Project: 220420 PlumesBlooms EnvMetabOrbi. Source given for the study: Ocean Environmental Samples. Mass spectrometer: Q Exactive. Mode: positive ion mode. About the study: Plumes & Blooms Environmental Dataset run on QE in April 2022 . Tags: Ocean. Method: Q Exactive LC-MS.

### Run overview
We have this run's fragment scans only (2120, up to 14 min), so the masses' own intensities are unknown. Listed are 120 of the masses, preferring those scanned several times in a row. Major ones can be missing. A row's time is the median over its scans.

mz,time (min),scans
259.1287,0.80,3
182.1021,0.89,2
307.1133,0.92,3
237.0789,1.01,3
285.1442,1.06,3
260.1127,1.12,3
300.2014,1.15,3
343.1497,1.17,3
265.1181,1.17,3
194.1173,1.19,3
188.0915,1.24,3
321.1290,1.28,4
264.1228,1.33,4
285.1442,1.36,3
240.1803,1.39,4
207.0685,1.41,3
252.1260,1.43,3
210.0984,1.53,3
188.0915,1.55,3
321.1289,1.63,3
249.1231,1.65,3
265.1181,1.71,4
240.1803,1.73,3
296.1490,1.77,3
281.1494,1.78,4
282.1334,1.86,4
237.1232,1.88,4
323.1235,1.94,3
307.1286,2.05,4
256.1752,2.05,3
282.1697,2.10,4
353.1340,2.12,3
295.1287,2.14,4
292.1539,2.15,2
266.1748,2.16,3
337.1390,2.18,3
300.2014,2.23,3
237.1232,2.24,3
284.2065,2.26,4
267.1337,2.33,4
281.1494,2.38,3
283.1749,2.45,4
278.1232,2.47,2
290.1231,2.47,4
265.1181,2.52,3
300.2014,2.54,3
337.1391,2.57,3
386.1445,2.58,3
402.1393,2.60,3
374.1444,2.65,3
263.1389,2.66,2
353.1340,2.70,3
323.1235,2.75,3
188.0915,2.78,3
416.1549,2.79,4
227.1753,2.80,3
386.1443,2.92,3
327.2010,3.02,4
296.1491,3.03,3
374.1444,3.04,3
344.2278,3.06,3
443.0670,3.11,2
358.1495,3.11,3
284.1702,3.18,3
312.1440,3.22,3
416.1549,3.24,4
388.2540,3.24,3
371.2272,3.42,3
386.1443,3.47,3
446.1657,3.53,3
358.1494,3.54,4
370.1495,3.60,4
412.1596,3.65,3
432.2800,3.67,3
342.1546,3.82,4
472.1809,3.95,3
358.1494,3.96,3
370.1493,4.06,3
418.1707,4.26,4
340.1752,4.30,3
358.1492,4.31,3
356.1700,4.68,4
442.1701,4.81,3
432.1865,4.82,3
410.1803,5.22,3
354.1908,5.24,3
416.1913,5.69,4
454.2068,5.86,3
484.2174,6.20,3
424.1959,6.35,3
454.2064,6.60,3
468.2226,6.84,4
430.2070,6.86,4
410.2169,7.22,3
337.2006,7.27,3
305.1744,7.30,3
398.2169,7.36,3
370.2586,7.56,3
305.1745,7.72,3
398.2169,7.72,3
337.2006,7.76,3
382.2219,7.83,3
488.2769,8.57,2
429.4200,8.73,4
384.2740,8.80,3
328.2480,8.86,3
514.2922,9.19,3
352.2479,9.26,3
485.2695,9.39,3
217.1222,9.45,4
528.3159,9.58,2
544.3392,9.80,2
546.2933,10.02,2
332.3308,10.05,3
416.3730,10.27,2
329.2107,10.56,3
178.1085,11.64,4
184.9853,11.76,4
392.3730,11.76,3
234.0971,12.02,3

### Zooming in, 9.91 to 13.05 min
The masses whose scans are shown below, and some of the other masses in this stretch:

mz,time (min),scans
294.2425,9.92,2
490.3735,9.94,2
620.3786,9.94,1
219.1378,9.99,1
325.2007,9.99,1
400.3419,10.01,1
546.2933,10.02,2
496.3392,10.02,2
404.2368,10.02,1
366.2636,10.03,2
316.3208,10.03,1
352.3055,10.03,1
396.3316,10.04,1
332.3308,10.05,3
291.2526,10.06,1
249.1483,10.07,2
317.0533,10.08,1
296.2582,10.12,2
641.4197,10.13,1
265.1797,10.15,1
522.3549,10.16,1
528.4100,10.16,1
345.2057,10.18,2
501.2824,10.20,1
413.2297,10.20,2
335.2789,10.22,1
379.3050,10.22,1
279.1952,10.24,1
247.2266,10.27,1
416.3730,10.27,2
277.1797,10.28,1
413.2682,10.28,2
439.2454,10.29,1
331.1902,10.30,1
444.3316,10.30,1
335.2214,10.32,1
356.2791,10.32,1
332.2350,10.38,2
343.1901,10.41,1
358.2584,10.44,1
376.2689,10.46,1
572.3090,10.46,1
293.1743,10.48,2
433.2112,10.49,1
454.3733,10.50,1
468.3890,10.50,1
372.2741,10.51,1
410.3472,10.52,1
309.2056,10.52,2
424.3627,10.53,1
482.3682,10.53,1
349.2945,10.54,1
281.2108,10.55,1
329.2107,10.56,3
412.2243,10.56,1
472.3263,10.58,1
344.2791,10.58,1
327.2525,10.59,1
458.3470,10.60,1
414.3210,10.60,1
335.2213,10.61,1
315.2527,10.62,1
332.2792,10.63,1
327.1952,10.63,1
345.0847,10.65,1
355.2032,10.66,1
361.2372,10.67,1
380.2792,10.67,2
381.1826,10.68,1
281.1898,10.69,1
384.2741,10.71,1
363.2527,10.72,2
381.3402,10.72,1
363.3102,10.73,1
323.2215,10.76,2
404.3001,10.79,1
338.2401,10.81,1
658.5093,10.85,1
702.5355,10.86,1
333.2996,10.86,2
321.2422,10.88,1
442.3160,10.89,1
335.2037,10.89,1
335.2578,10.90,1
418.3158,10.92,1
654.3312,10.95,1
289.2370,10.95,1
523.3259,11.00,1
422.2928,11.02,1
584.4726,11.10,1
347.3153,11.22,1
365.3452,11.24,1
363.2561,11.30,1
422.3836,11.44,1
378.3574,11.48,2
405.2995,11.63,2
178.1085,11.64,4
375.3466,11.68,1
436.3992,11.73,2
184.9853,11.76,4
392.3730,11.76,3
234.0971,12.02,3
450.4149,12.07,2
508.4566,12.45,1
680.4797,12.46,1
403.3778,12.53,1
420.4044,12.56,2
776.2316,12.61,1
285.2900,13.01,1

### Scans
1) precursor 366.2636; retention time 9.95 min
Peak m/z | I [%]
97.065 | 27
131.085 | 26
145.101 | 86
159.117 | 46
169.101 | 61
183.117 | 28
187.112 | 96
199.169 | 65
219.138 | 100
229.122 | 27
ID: Composition C21H36NO4+; not identified further.
Peak formulas, by exact mass:
  97.065 C6H9O+
  131.085 C10H11+
  145.101 C11H13+
  159.117 C12H15+
  169.101 C13H13+
  183.117 C14H15+
  187.112 C13H15O+
  199.169 C12H23O2+
  219.138 C14H19O2+

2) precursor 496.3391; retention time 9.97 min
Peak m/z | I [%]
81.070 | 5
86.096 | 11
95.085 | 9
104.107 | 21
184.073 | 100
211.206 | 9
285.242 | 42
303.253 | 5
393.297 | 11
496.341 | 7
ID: [M+H]+ of LPC 16:0, C24H50NO7P (rule-based lipid annotation). The spectrum gives chain length, not branching or attachment site.
Peak formulas, by exact mass:
  81.070 C6H9+
  86.096 C5H12N+
  95.085 C7H11+
  104.107 C5H14NO+
  184.073 C5H15NO4P+
  211.206 C14H27O+
  285.242 C17H33O3+
  303.253 C17H35O4+
  496.341 C24H51NO7P+ precursor

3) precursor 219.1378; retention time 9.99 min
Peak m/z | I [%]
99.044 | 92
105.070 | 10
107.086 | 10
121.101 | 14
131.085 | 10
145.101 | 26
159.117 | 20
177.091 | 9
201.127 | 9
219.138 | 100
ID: Composition C14H19O2+; not identified further.
Peak formulas, by exact mass:
  99.044 C5H7O2+
  105.070 C8H9+
  107.086 C8H11+
  121.101 C9H13+ (C5H6O2 lost)
  131.085 C10H11+ (C4H8O2 lost)
  145.101 C11H13+ (C3H6O2 lost)
  159.117 C12H15+ (C2H4O2 lost)
  177.091 C11H13O2+ (C3H6 lost)
  201.127 C14H17O+ (H2O lost)
  219.138 C14H19O2+ precursor

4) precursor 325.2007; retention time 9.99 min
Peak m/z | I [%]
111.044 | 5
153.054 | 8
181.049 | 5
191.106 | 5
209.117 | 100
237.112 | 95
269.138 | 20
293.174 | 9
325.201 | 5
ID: Ion formula probably C18H29O5+.
Peak formulas, by exact mass:
  111.044 C6H7O2+
  153.054 C8H9O3+
  181.049 C9H9O4+
  191.106 C12H15O2+
  209.117 C12H17O3+
  237.112 C13H17O4+ (C5H12O lost)
  269.138 C14H21O5+ (C4H8 lost)
  293.174 C17H25O4+ (CH4O lost)
  325.201 C18H29O5+ precursor

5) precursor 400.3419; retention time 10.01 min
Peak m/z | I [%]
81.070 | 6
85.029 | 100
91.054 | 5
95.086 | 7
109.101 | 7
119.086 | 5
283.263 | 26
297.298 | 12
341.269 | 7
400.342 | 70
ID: [M+H]+ of CAR 16:0, C23H45NO4 (rule-based lipid annotation).
Peak formulas, by exact mass:
  81.070 C6H9+
  85.029 C4H5O2+
  91.054 C7H7+
  95.086 C7H11+
  109.101 C8H13+
  119.086 C9H11+
  283.263 C18H35O2+
  341.269 C20H37O4+ (C3H9N lost)
  400.342 C23H46NO4+ precursor

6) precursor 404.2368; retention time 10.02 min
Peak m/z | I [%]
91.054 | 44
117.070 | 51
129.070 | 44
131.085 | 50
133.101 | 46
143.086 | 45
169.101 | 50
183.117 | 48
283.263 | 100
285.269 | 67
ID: Fragments with one fitting formula: 169.101 C13H13+, 143.086 C11H11+, 133.101 C10H13+, 131.085 C10H11+, 129.070 C10H9+, 117.070 C9H9+, 91.054 C7H7+.

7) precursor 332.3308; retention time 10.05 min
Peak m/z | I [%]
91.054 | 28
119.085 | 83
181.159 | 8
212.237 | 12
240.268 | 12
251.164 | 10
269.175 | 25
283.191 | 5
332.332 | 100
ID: Composition C23H42N+; not identified further.
Peak formulas, by exact mass:
  91.054 C7H7+
  119.085 C9H11+
  212.237 C14H30N+
  240.268 C16H34N+ (C7H8 lost)
  332.332 C23H42N+ precursor

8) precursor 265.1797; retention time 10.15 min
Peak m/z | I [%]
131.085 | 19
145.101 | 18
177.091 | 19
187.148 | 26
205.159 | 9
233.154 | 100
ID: Likely formula C16H24O3 ([M+H]+, ion C16H25O3+).
Peak formulas, by exact mass:
  131.085 C10H11+
  145.101 C11H13+
  177.091 C11H13O2+ (C5H12O lost)
  187.148 C14H19+ (C2H6O3 lost)
  205.159 C14H21O+ (C2H4O2 lost)
  233.154 C15H21O2+ (CH4O lost)

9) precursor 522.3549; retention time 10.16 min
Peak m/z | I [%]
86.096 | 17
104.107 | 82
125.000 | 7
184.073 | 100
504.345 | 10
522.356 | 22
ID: Level 3: LPC 18:1 | C26H52NO7P | [M+H]+. Double-bond position and branching are not determined.
Peak formulas, by exact mass:
  86.096 C5H12N+
  104.107 C5H14NO+
  125.000 C2H6O4P+
  184.073 C5H15NO4P+
  504.345 C26H51NO6P+ (H2O lost)
  522.356 C26H53NO7P+ precursor

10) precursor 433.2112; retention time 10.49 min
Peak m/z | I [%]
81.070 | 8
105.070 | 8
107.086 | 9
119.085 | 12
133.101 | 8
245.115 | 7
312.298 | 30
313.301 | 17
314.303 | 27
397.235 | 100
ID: Likely formula C23H35ClO4 ([M+Na]+, ion C23H35ClNaO4+).
Peak formulas, by exact mass:
  81.070 C6H9+
  105.070 C8H9+
  107.086 C8H11+
  119.085 C9H11+
  133.101 C10H13+
  245.115 C13H18NaO3+
  397.235 C23H34NaO4+ (HCl lost)

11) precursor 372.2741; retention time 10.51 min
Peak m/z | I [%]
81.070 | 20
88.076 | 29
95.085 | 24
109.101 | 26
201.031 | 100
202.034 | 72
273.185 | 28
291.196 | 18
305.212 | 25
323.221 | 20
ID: Ion formula probably C20H38NO5+.
Peak formulas, by exact mass:
  81.070 C6H9+
  88.076 C4H10NO+
  95.085 C7H11+
  109.101 C8H13+
  273.185 C18H25O2+
  291.196 C18H27O3+
  323.221 C19H31O4+

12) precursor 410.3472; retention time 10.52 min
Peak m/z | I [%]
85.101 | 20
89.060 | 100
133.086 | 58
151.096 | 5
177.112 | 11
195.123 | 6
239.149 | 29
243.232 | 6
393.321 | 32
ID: [M+NH4]+ of C21H44O6; a weak lead is 2-[2-[2-[2-(2-undecoxyethoxy)ethoxy]ethoxy]ethoxy]ethanol, CCCCCCCCCCCOCCOCCOCCOCCOCCO or something close to it. Class: Organooxygen compounds.
Peak formulas, by exact mass:
  85.101 C6H13+
  151.096 C6H15O4+
  195.123 C8H19O5+
  239.149 C10H23O6+
  393.321 C21H45O6+ (NH3 lost)

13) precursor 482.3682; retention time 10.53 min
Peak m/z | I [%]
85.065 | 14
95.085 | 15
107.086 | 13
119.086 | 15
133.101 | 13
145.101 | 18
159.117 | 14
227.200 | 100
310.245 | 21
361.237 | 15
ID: Ranked ion formulas (unconfirmed): C24H52NO8+, score 0.55. Top candidate: [M+NH4]+ of C24H48O8. Assuming C24H52NO8+: fragments: 227.200 C14H27O2+, 159.117 C12H15+, 145.101 C11H13+, 133.101 C10H13+, 119.086 C9H11+, 107.086 C8H11+, 95.085 C7H11+, 85.065 C5H9O+.

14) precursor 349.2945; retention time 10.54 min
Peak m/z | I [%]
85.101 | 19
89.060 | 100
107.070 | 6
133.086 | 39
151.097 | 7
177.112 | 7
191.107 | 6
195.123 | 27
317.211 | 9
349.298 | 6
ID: [M+H]+ of C19H40O5; a weak lead is 2-[2-[2-(2-undecoxyethoxy)ethoxy]ethoxy]ethanol, CCCCCCCCCCCOCCOCCOCCOCCO or something close to it.
Peak formulas, by exact mass:
  85.101 C6H13+
  107.070 C4H11O3+
  151.097 C6H15O4+
  195.123 C8H19O5+
  349.298 C19H41O5+ precursor

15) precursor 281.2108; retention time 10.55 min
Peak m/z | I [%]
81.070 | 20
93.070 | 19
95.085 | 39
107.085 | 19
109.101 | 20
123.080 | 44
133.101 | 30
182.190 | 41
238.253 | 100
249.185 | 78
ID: Composition C17H29O3+; not identified further.
Peak formulas, by exact mass:
  81.070 C6H9+
  93.070 C7H9+
  95.085 C7H11+
  107.085 C8H11+
  109.101 C8H13+
  123.080 C8H11O+
  133.101 C10H13+
  249.185 C16H25O2+ (CH4O lost)

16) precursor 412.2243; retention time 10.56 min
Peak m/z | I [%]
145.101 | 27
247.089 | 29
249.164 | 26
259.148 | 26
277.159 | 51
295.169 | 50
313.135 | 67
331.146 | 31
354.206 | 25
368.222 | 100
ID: Fragments with one fitting formula: 145.101 C11H13+.

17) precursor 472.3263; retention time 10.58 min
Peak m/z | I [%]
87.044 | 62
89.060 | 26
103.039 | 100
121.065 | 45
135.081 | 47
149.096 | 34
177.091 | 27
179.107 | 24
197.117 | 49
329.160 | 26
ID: [M+NH4]+ of C25H42O7; a weak lead is CCCCCCCCCc1ccc(OCCOCCOCCOCCOCC(=O)O)cc1 or something close to it.
Candidates for C25H42O7 [M+NH4]+, with the chance of each:
  0.21 CCCCCCCCCc1ccc(OCCOCCOCCOCCOCC(=O)O)cc1
  0.09 CCC(C)CCC(CC)c1ccc(OCCOCCOCCOCCOCC(=O)O)cc1
  0.05 CCCCCCC(C)(C)c1ccc(OCCOCCOCCOCCOCC(=O)O)cc1 (in silico)
  0.65 not listed
Peak formulas, by exact mass:
  87.044 C4H7O2+
  103.039 C4H7O3+
  121.065 C8H9O+
  135.081 C9H11O+
  149.096 C10H13O+
  177.091 C11H13O2+
  179.107 C11H15O2+
  197.117 C11H17O3+
  329.160 C16H25O7+

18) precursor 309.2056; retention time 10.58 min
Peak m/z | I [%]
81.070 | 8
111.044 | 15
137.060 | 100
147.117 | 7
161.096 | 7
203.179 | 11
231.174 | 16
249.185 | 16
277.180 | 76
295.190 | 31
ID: Likely formula C18H28O4 ([M+H]+, ion C18H29O4+).
Peak formulas, by exact mass:
  81.070 C6H9+
  111.044 C6H7O2+
  137.060 C8H9O2+
  147.117 C11H15+
  161.096 C11H13O+
  203.179 C15H23+
  231.174 C16H23O+ (C2H6O3 lost)
  249.185 C16H25O2+ (C2H4O2 lost)
  277.180 C17H25O3+ (CH4O lost)
  295.190 C17H27O4+ (CH2 lost)

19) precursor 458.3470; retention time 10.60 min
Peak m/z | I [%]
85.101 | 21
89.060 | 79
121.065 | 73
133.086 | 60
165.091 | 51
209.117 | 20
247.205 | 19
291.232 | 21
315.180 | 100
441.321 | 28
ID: Likely formula C25H44O6 ([M+NH4]+, ion C25H48NO6+). Class: Benzene and substituted derivatives.
Candidates for C25H44O6 [M+NH4]+, with the chance of each:
  0.28 CCCCCCC(C)(C)c1ccc(OCCOCCOCCOCCOCCO)cc1
  0.14 CCCCCCCCCc1ccc(OCCOCCOCCOCCOCCO)cc1
  0.58 not listed
Peak formulas, by exact mass:
  85.101 C6H13+
  121.065 C8H9O+
  165.091 C10H13O2+
  209.117 C12H17O3+
  247.205 C17H27O+
  315.180 C16H27O6+
  441.321 C25H45O6+ (NH3 lost)

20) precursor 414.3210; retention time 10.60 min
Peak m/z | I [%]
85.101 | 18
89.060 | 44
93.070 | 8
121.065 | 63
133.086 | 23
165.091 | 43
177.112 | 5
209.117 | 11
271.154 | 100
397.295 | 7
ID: Likely formula C23H40O5 ([M+NH4]+, ion C23H44NO5+).
Peak formulas, by exact mass:
  85.101 C6H13+
  93.070 C7H9+
  121.065 C8H9O+
  165.091 C10H13O2+
  209.117 C12H17O3+
  271.154 C14H23O5+
  397.295 C23H41O5+ (NH3 lost)

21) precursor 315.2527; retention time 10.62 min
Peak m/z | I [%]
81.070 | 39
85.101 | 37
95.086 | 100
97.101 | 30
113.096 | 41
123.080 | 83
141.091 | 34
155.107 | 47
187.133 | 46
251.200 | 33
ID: Likely formula C18H34O4 ([M+H]+, ion C18H35O4+).
Peak formulas, by exact mass:
  81.070 C6H9+
  85.101 C6H13+
  95.086 C7H11+
  97.101 C7H13+
  113.096 C7H13O+
  123.080 C8H11O+
  141.091 C8H13O2+
  155.107 C9H15O2+
  187.133 C10H19O3+
  251.200 C16H27O2+

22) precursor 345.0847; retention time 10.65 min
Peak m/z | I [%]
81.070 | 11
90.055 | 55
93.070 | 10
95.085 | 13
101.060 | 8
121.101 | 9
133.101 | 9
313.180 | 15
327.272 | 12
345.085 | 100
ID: Ranked ion formulas (unconfirmed): C14H18ClN2O6+, score 0.09. Fragments with one fitting formula: 133.101 C10H13+, 121.101 C9H13+, 101.060 C5H9O2+, 95.085 C7H11+, 93.070 C7H9+, 90.055 C3H8NO2+, 81.070 C6H9+.

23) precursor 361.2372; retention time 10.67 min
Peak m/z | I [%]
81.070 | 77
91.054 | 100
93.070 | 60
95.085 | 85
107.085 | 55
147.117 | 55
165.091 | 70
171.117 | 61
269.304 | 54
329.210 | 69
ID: Likely formula C22H32O4 ([M+H]+, ion C22H33O4+).
Candidates for C22H32O4 [M+H]+, with the chance of each:
  0.29 Iloprost, CC#CCC(C)C(O)C=CC1C(O)CC2CC(=CCCCC(=O)O)CC21
  0.04 COC(=O)CCCC=CCC=CCC=CCC#CCCCCC(=O)OC (in silico)
  0.67 not listed
Peak formulas, by exact mass:
  81.070 C6H9+
  91.054 C7H7+
  93.070 C7H9+
  95.085 C7H11+
  107.085 C8H11+
  147.117 C11H15+
  165.091 C10H13O2+
  171.117 C13H15+
  329.210 C21H29O3+ (CH4O lost)

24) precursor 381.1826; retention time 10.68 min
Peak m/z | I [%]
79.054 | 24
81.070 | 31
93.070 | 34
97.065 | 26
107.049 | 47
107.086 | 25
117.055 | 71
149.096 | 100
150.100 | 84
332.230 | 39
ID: Fragments with one fitting formula: 149.096 C10H13O+, 117.055 C5H9O3+, 107.086 C8H11+, 107.049 C7H7O+, 97.065 C6H9O+, 93.070 C7H9+, 81.070 C6H9+, 79.054 C6H7+.

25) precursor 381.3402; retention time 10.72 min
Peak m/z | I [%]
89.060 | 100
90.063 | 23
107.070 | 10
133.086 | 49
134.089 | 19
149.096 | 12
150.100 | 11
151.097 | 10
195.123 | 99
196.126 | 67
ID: Fragments with one fitting formula: 151.097 C6H15O4+, 149.096 C10H13O+, 133.086 C6H13O3+, 107.070 C4H11O3+, 89.060 C4H9O2+.

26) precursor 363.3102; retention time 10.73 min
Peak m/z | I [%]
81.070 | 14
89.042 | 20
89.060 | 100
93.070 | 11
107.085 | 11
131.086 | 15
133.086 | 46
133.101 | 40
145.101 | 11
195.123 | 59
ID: [M+H]+ of C20H42O5; probably 3,6,9,12-Tetraoxatetracosan-1-ol, CCCCCCCCCCCCOCCOCCOCCOCCO or a near isomer.
Candidates for C20H42O5 [M+H]+, with the chance of each:
  0.22 3,6,9,12-Tetraoxatetracosan-1-ol, CCCCCCCCCCCCOCCOCCOCCOCCO
  0.78 not listed
Peak formulas, by exact mass:
  81.070 C6H9+
  93.070 C7H9+
  107.085 C8H11+
  131.086 C10H11+
  133.101 C10H13+
  145.101 C11H13+
  195.123 C8H19O5+

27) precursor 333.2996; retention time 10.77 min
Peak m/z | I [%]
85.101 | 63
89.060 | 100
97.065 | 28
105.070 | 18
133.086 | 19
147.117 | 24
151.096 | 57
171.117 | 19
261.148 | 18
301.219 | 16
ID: [M+H]+ of C19H40O4; a weak lead is 2-[2-(2-tridecoxyethoxy)ethoxy]ethanol, CCCCCCCCCCCCCOCCOCCOCCO or something close to it.
Candidates for C19H40O4 [M+H]+, with the chance of each:
  0.27 2-[2-(2-tridecoxyethoxy)ethoxy]ethanol, CCCCCCCCCCCCCOCCOCCOCCO
  0.73 not listed
Peak formulas, by exact mass:
  85.101 C6H13+
  97.065 C6H9O+
  105.070 C8H9+
  147.117 C11H15+
  151.096 C6H15O4+

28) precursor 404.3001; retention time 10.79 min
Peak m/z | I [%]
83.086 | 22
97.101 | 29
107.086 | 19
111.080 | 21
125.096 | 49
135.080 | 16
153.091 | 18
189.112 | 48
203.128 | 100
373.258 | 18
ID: Likely formula C21H38O6 ([M+NH4]+, ion C21H42NO6+).
Peak formulas, by exact mass:
  83.086 C6H11+
  97.101 C7H13+
  107.086 C8H11+
  111.080 C7H11O+
  125.096 C8H13O+
  135.080 C9H11O+
  153.091 C9H13O2+
  189.112 C9H17O4+
  203.128 C10H19O4+
  373.258 C20H37O6+ (CH5N lost)

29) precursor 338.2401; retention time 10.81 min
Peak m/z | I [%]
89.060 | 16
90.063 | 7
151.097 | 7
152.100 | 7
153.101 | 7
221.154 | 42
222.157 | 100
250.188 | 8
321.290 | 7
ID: Fragments with one fitting formula: 89.060 C4H9O2+.

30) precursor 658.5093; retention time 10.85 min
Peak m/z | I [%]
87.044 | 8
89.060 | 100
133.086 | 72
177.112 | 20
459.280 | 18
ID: Likely formula C33H68O11 ([M+NH4]+, ion C33H72NO11+). Class: Organooxygen compounds.
Candidates for C33H68O11 [M+NH4]+, with the chance of each:
  0.23 C13-Alcohol-10-ethoxylate, CCCCCCCCCCCCCOCCOCCOCCOCCOCCOCCOCCOCCOCCOCCO
  0.20 CCCCCCCCCCCC(C)OCCOCCOCCOCCOCCOCCOCCOCCOCCOCCO
  0.05 CC(C)CCCCCCCCCCOCCOCCOCCOCCOCCOCCOCCOCCOCCOCCO
  0.52 not listed
Peak formulas, by exact mass:
  87.044 C4H7O2+
  89.060 C4H9O2+
  133.086 C6H13O3+
  177.112 C8H17O4+
  459.280 C20H43O11+

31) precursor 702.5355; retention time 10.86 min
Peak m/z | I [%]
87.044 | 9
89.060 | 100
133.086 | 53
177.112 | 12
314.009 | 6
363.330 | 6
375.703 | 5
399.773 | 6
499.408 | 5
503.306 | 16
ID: Ion formula probably C35H76NO12+.
Candidates for C35H72O12 [M+NH4]+, with the chance of each:
  0.41 CCCCCCCCCCCCCOCCOCCOCCOCCOCCOCCOCCOCCOCCOCCOCCO
  0.59 not listed
Peak formulas, by exact mass:
  87.044 C4H7O2+
  89.060 C4H9O2+
  133.086 C6H13O3+
  177.112 C8H17O4+
  503.306 C22H47O12+

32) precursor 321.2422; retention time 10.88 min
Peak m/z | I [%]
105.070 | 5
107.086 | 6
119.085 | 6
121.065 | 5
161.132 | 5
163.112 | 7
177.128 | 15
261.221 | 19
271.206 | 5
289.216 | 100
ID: Likely formula C20H32O3 ([M+H]+, ion C20H33O3+).
Peak formulas, by exact mass:
  105.070 C8H9+
  107.086 C8H11+
  119.085 C9H11+
  121.065 C8H9O+
  161.132 C12H17+
  163.112 C11H15O+
  177.128 C12H17O+
  261.221 C18H29O+ (C2H4O2 lost)
  271.206 C19H27O+
  289.216 C19H29O2+ (CH4O lost)

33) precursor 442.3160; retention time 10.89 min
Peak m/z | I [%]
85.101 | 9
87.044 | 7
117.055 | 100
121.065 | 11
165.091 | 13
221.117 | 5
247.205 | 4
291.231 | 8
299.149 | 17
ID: [M+NH4]+ of C24H40O6; a weak lead is CCCCCCCCCc1ccc(OCCOCCOCCOCC(=O)OC)cc1 or something close to it. Class: Phenol ethers.
Candidates for C24H40O6 [M+NH4]+, with the chance of each:
  0.43 CCCCCCCCCc1ccc(OCCOCCOCCOCC(=O)OC)cc1
  0.04 CCCCCCC(C)(C)c1ccc(OCCOCCOCCOCC(=O)OC)cc1 (in silico)
  0.53 not listed
Peak formulas, by exact mass:
  85.101 C6H13+
  87.044 C4H7O2+
  117.055 C5H9O3+
  121.065 C8H9O+
  165.091 C10H13O2+
  221.117 C13H17O3+
  247.205 C17H27O+
  291.231 C19H31O2+
  299.149 C15H23O6+

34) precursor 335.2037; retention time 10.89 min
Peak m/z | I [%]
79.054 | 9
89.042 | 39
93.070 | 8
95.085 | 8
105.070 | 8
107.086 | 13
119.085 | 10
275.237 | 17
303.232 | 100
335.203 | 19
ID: Ranked ion formulas (unconfirmed): C20H31O2S+, score 0.44. Fragments with one fitting formula: 119.085 C9H11+, 107.086 C8H11+, 105.070 C8H9+, 95.085 C7H11+, 93.070 C7H9+, 79.054 C6H7+.

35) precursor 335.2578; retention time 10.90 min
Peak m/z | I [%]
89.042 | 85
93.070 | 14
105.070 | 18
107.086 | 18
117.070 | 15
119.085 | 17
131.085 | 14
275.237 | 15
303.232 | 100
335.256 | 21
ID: Likely formula C21H34O3 ([M+H]+, ion C21H35O3+).
Peak formulas, by exact mass:
  93.070 C7H9+
  105.070 C8H9+
  107.086 C8H11+
  117.070 C9H9+
  119.085 C9H11+
  131.085 C10H11+
  275.237 C19H31O+ (C2H4O2 lost)
  303.232 C20H31O2+ (CH4O lost)
  335.256 C21H35O3+ precursor

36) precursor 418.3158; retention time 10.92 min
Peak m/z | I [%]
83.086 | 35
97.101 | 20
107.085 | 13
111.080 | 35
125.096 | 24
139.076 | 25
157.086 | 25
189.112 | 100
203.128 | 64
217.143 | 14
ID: Likely formula C22H40O6 ([M+NH4]+, ion C22H44NO6+).
Peak formulas, by exact mass:
  83.086 C6H11+
  97.101 C7H13+
  107.085 C8H11+
  111.080 C7H11O+
  125.096 C8H13O+
  139.076 C8H11O2+
  157.086 C8H13O3+
  189.112 C9H17O4+
  203.128 C10H19O4+
  217.143 C11H21O4+

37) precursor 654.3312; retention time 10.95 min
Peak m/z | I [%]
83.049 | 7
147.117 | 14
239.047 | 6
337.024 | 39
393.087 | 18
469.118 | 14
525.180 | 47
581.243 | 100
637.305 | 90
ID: Tentatively CC(C)(C)c1ccc(OP2(=O)OCC3(CO2)COP(=O)(Oc2ccc(C(C)(C)C)cc2C(C)(C)C)OC3)c(C(C)(C)C)c1 (C33H50O8P2, [M+NH4]+).
Candidates for C33H50O8P2 [M+NH4]+, with the chance of each:
  0.66 CC(C)(C)c1ccc(OP2(=O)OCC3(CO2)COP(=O)(Oc2ccc(C(C)(C)C)cc2C(C)(C)C)OC3)c(C(C)(C)C)c1
  0.34 not listed
Peak formulas, by exact mass:
  83.049 C5H7O+
  147.117 C11H15+
  239.047 C11H12O4P+
  337.024 C11H15O8P2+
  393.087 C15H23O8P2+
  469.118 C21H27O8P2+
  525.180 C25H35O8P2+
  581.243 C29H43O8P2+ (C4H11N lost)
  637.305 C33H51O8P2+ (NH3 lost)

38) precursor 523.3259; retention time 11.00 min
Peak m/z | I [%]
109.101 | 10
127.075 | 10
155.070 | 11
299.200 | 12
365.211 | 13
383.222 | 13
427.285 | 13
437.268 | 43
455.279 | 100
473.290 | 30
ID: Likely formula C29H46O8 ([M+H]+, ion C29H47O8+).
Peak formulas, by exact mass:
  109.101 C8H13+
  127.075 C7H11O2+
  155.070 C8H11O3+
  299.200 C20H27O2+
  427.285 C27H39O4+
  437.268 C28H37O4+
  455.279 C28H39O5+
  473.290 C28H41O6+

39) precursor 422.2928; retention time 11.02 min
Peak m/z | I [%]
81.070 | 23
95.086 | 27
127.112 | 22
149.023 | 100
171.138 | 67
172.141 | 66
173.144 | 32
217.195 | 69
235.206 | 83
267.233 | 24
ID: Ion formula probably C21H44NO5S+.
Peak formulas, by exact mass:
  81.070 C6H9+
  95.086 C7H11+
  127.112 C8H15O+
  171.138 C10H19O2+
  217.195 C16H25+
  267.233 C17H31O2+

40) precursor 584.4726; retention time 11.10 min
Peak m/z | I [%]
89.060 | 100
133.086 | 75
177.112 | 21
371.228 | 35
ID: [M+NH4]+ of C30H62O9; a weak lead is CCCCCCCCCCCCCCOCCOCCOCCOCCOCCOCCOCCOCCO or something close to it.
Peak formulas, by exact mass:
  89.060 C4H9O2+
  133.086 C6H13O3+
  177.112 C8H17O4+
  371.228 C16H35O9+

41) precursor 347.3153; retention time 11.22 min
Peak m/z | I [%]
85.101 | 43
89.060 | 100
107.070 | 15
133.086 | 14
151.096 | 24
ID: [M+H]+ of C20H42O4; probably 2-[2-(2-tetradecoxyethoxy)ethoxy]ethanol, CCCCCCCCCCCCCCOCCOCCOCCO or a near isomer. Class: Organooxygen compounds.
Peak formulas, by exact mass:
  85.101 C6H13+
  107.070 C4H11O3+
  151.096 C6H15O4+

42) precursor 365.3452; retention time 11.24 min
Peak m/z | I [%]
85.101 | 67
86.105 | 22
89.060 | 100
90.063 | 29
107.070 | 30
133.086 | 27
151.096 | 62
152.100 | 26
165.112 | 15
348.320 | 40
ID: Mass differences fit NH3 to 348.320. Fragments with one fitting formula: 151.096 C6H15O4+, 133.086 C6H13O3+, 107.070 C4H11O3+, 89.060 C4H9O2+, 85.101 C6H13+.

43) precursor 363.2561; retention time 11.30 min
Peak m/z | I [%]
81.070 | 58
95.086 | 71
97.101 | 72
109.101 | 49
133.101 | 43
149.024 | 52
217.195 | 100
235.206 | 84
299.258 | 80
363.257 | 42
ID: Ranked ion formulas (unconfirmed): C19H39O4S+, score 0.50. Top candidate: [M+H]+ of C19H38O4S. Assuming C19H39O4S+: fragments: 299.258 C18H35O3+, 235.206 C16H27O+, 217.195 C16H25+, 133.101 C10H13+, 109.101 C8H13+, 97.101 C7H13+, 95.086 C7H11+, 81.070 C6H9+.

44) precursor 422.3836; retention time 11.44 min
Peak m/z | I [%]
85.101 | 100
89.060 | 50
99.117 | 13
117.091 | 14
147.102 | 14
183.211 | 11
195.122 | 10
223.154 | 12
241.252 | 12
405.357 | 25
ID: [M+NH4]+ of C23H48O5; a weak lead is 2-[2-[2-(2-pentadecoxyethoxy)ethoxy]ethoxy]ethanol, CCCCCCCCCCCCCCCOCCOCCOCCOCCO or something close to it.
Candidates for C23H48O5 [M+NH4]+, with the chance of each:
  0.38 2-[2-[2-(2-pentadecoxyethoxy)ethoxy]ethoxy]ethanol, CCCCCCCCCCCCCCCOCCOCCOCCOCCO
  0.04 1-[2-[2-[2-(2-ethoxyethoxy)ethoxy]ethoxy]ethoxy]tridecane, CCCCCCCCCCCCCOCCOCCOCCOCCOCC
  0.03 CC(C)CCCC(C)CCCC(C)CCOCCOCCOCCOCCO
  0.55 not listed
Peak formulas, by exact mass:
  85.101 C6H13+
  99.117 C7H15+
  117.091 C6H13O2+
  147.102 C7H15O3+
  183.211 C13H27+
  195.122 C8H19O5+
  223.154 C10H23O5+
  405.357 C23H49O5+ (NH3 lost)

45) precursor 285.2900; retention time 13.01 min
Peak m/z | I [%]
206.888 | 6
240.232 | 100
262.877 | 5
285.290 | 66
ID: Likely formula C17H36N2O ([M+H]+, ion C17H37N2O+).
Peak formulas, by exact mass:
  240.232 C15H30NO+ (C2H7N lost)
  285.290 C17H37N2O+ precursor

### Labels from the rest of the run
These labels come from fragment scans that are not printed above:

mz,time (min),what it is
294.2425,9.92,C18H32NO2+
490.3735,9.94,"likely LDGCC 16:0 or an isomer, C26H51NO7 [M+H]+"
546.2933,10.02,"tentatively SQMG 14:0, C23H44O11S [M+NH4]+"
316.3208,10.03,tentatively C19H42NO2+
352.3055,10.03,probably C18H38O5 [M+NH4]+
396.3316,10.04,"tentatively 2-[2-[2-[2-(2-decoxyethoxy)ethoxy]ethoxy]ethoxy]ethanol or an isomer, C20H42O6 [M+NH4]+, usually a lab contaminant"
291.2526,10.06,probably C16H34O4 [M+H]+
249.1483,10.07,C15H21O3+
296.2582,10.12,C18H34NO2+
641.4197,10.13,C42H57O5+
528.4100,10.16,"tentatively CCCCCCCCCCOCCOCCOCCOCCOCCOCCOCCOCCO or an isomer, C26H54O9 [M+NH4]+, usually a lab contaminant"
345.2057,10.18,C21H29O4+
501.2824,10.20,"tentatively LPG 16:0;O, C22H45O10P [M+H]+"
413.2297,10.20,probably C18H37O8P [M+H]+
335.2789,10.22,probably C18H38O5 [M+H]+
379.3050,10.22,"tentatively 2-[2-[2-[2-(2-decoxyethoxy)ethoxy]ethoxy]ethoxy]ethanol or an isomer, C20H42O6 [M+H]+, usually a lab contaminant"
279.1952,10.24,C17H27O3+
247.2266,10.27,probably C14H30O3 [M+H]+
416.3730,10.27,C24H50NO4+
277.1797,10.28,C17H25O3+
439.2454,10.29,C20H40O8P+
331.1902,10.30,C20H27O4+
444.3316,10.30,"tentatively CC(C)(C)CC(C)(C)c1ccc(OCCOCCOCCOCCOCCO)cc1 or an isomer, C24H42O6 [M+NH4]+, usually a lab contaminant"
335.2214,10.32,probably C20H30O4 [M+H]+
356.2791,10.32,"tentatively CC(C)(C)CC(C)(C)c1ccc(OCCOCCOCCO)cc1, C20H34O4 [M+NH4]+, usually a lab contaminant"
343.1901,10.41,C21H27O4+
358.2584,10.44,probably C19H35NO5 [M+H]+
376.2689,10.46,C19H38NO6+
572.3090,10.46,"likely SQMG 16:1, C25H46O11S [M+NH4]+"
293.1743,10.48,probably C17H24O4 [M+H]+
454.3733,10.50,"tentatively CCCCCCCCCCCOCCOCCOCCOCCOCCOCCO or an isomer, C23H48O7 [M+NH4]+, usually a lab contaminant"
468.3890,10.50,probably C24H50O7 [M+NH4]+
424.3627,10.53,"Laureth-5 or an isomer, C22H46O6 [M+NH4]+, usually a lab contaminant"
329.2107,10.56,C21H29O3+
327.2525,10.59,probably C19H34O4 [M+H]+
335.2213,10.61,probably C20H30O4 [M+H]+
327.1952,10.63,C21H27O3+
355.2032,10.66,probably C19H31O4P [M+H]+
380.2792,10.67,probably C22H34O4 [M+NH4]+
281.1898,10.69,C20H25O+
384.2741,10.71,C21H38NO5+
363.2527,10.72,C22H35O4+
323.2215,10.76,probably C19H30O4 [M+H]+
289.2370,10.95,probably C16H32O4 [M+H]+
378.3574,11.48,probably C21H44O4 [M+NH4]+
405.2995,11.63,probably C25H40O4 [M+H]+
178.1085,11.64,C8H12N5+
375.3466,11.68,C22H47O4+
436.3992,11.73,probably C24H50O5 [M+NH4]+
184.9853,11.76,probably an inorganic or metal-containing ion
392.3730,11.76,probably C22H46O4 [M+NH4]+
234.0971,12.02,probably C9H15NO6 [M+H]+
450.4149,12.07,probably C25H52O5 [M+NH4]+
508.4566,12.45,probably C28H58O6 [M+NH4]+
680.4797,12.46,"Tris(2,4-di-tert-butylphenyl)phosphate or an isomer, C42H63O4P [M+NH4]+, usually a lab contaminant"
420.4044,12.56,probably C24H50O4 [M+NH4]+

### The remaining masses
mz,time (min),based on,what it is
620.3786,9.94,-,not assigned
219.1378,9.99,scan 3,C14H19O2+
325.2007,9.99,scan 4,tentatively C18H29O5+
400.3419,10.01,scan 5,"CAR 16:0, C23H45NO4 [M+H]+"
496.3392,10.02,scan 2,"LPC 16:0, C24H50NO7P [M+H]+"
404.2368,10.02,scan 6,not assigned
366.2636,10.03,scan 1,C21H36NO4+
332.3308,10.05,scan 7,C23H42N+
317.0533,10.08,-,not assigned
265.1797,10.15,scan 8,probably C16H24O3 [M+H]+
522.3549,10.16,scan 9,"LPC 18:1, C26H52NO7P [M+H]+"
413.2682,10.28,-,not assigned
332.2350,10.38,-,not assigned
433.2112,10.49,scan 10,probably C23H35ClO4 [M+Na]+
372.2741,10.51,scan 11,tentatively C20H38NO5+
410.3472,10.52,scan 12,"tentatively 2-[2-[2-[2-(2-undecoxyethoxy)ethoxy]ethoxy]ethoxy]ethanol or an isomer, C21H44O6 [M+NH4]+, usually a lab contaminant"
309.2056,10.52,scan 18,probably C18H28O4 [M+H]+
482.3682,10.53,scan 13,not assigned
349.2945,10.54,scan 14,"tentatively 2-[2-[2-(2-undecoxyethoxy)ethoxy]ethoxy]ethanol or an isomer, C19H40O5 [M+H]+, usually a lab contaminant"
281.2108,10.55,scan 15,C17H29O3+
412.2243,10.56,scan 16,not assigned
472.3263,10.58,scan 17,"tentatively CCCCCCCCCc1ccc(OCCOCCOCCOCCOCC(=O)O)cc1 or an isomer, C25H42O7 [M+NH4]+, usually a lab contaminant"
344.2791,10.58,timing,probably [M+NH4]+ of the molecule that gives 327.2525 (C19H34O4)
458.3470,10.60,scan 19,probably C25H44O6 [M+NH4]+
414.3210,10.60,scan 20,probably C23H40O5 [M+NH4]+
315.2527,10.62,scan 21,probably C18H34O4 [M+H]+
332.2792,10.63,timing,probably [M+NH4]+ of the molecule that gives 315.2527 (C18H34O4)
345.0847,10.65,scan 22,not assigned
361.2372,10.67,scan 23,probably C22H32O4 [M+H]+
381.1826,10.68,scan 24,not assigned
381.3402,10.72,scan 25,not assigned
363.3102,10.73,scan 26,"likely 3,6,9,12-Tetraoxatetracosan-1-ol or an isomer, C20H42O5 [M+H]+, usually a lab contaminant"
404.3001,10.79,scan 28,probably C21H38O6 [M+NH4]+
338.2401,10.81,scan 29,not assigned
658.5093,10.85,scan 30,probably C33H68O11 [M+NH4]+
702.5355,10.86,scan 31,tentatively C35H76NO12+
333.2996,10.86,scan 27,"tentatively 2-[2-(2-tridecoxyethoxy)ethoxy]ethanol or an isomer, C19H40O4 [M+H]+, usually a lab contaminant"
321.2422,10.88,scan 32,probably C20H32O3 [M+H]+
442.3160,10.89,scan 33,"tentatively CCCCCCCCCc1ccc(OCCOCCOCCOCC(=O)OC)cc1 or an isomer, C24H40O6 [M+NH4]+, usually a lab contaminant"
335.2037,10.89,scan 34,not assigned
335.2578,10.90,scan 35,probably C21H34O3 [M+H]+
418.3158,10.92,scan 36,probably C22H40O6 [M+NH4]+
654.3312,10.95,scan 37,"tentatively CC(C)(C)c1ccc(OP2(=O)OCC3(CO2)COP(=O)(Oc2ccc(C(C)(C)C)cc2C(C)(C)C)OC3)c(C(C)(C)C)c1, C33H50O8P2 [M+NH4]+, usually a lab contaminant"
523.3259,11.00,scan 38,probably C29H46O8 [M+H]+
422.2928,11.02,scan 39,tentatively C21H44NO5S+
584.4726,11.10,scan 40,"tentatively CCCCCCCCCCCCCCOCCOCCOCCOCCOCCOCCOCCOCCO or an isomer, C30H62O9 [M+NH4]+, usually a lab contaminant"
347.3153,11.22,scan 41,"likely 2-[2-(2-tetradecoxyethoxy)ethoxy]ethanol or an isomer, C20H42O4 [M+H]+, usually a lab contaminant"
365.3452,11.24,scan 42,not assigned
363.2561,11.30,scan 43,not assigned
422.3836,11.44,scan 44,"tentatively 2-[2-[2-(2-pentadecoxyethoxy)ethoxy]ethoxy]ethanol or an isomer, C23H48O5 [M+NH4]+, usually a lab contaminant"
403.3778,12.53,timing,probably [M+H]+ of the molecule that gives 420.4044 (C24H50O4)
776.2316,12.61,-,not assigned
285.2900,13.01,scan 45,probably C17H36N2O [M+H]+

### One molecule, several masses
- At 10.59 min, 2 masses probably come from one molecule, C19H34O4: 327.2525 [M+H]+ and 344.2791 [M+NH4]+.
- At 10.62 min, 2 masses probably come from one molecule, C18H34O4: 315.2527 [M+H]+ and 332.2792 [M+NH4]+.
- At 12.56 min, 2 masses probably come from one molecule, C24H50O4: 420.4044 [M+NH4]+ and 403.3778 [M+H]+.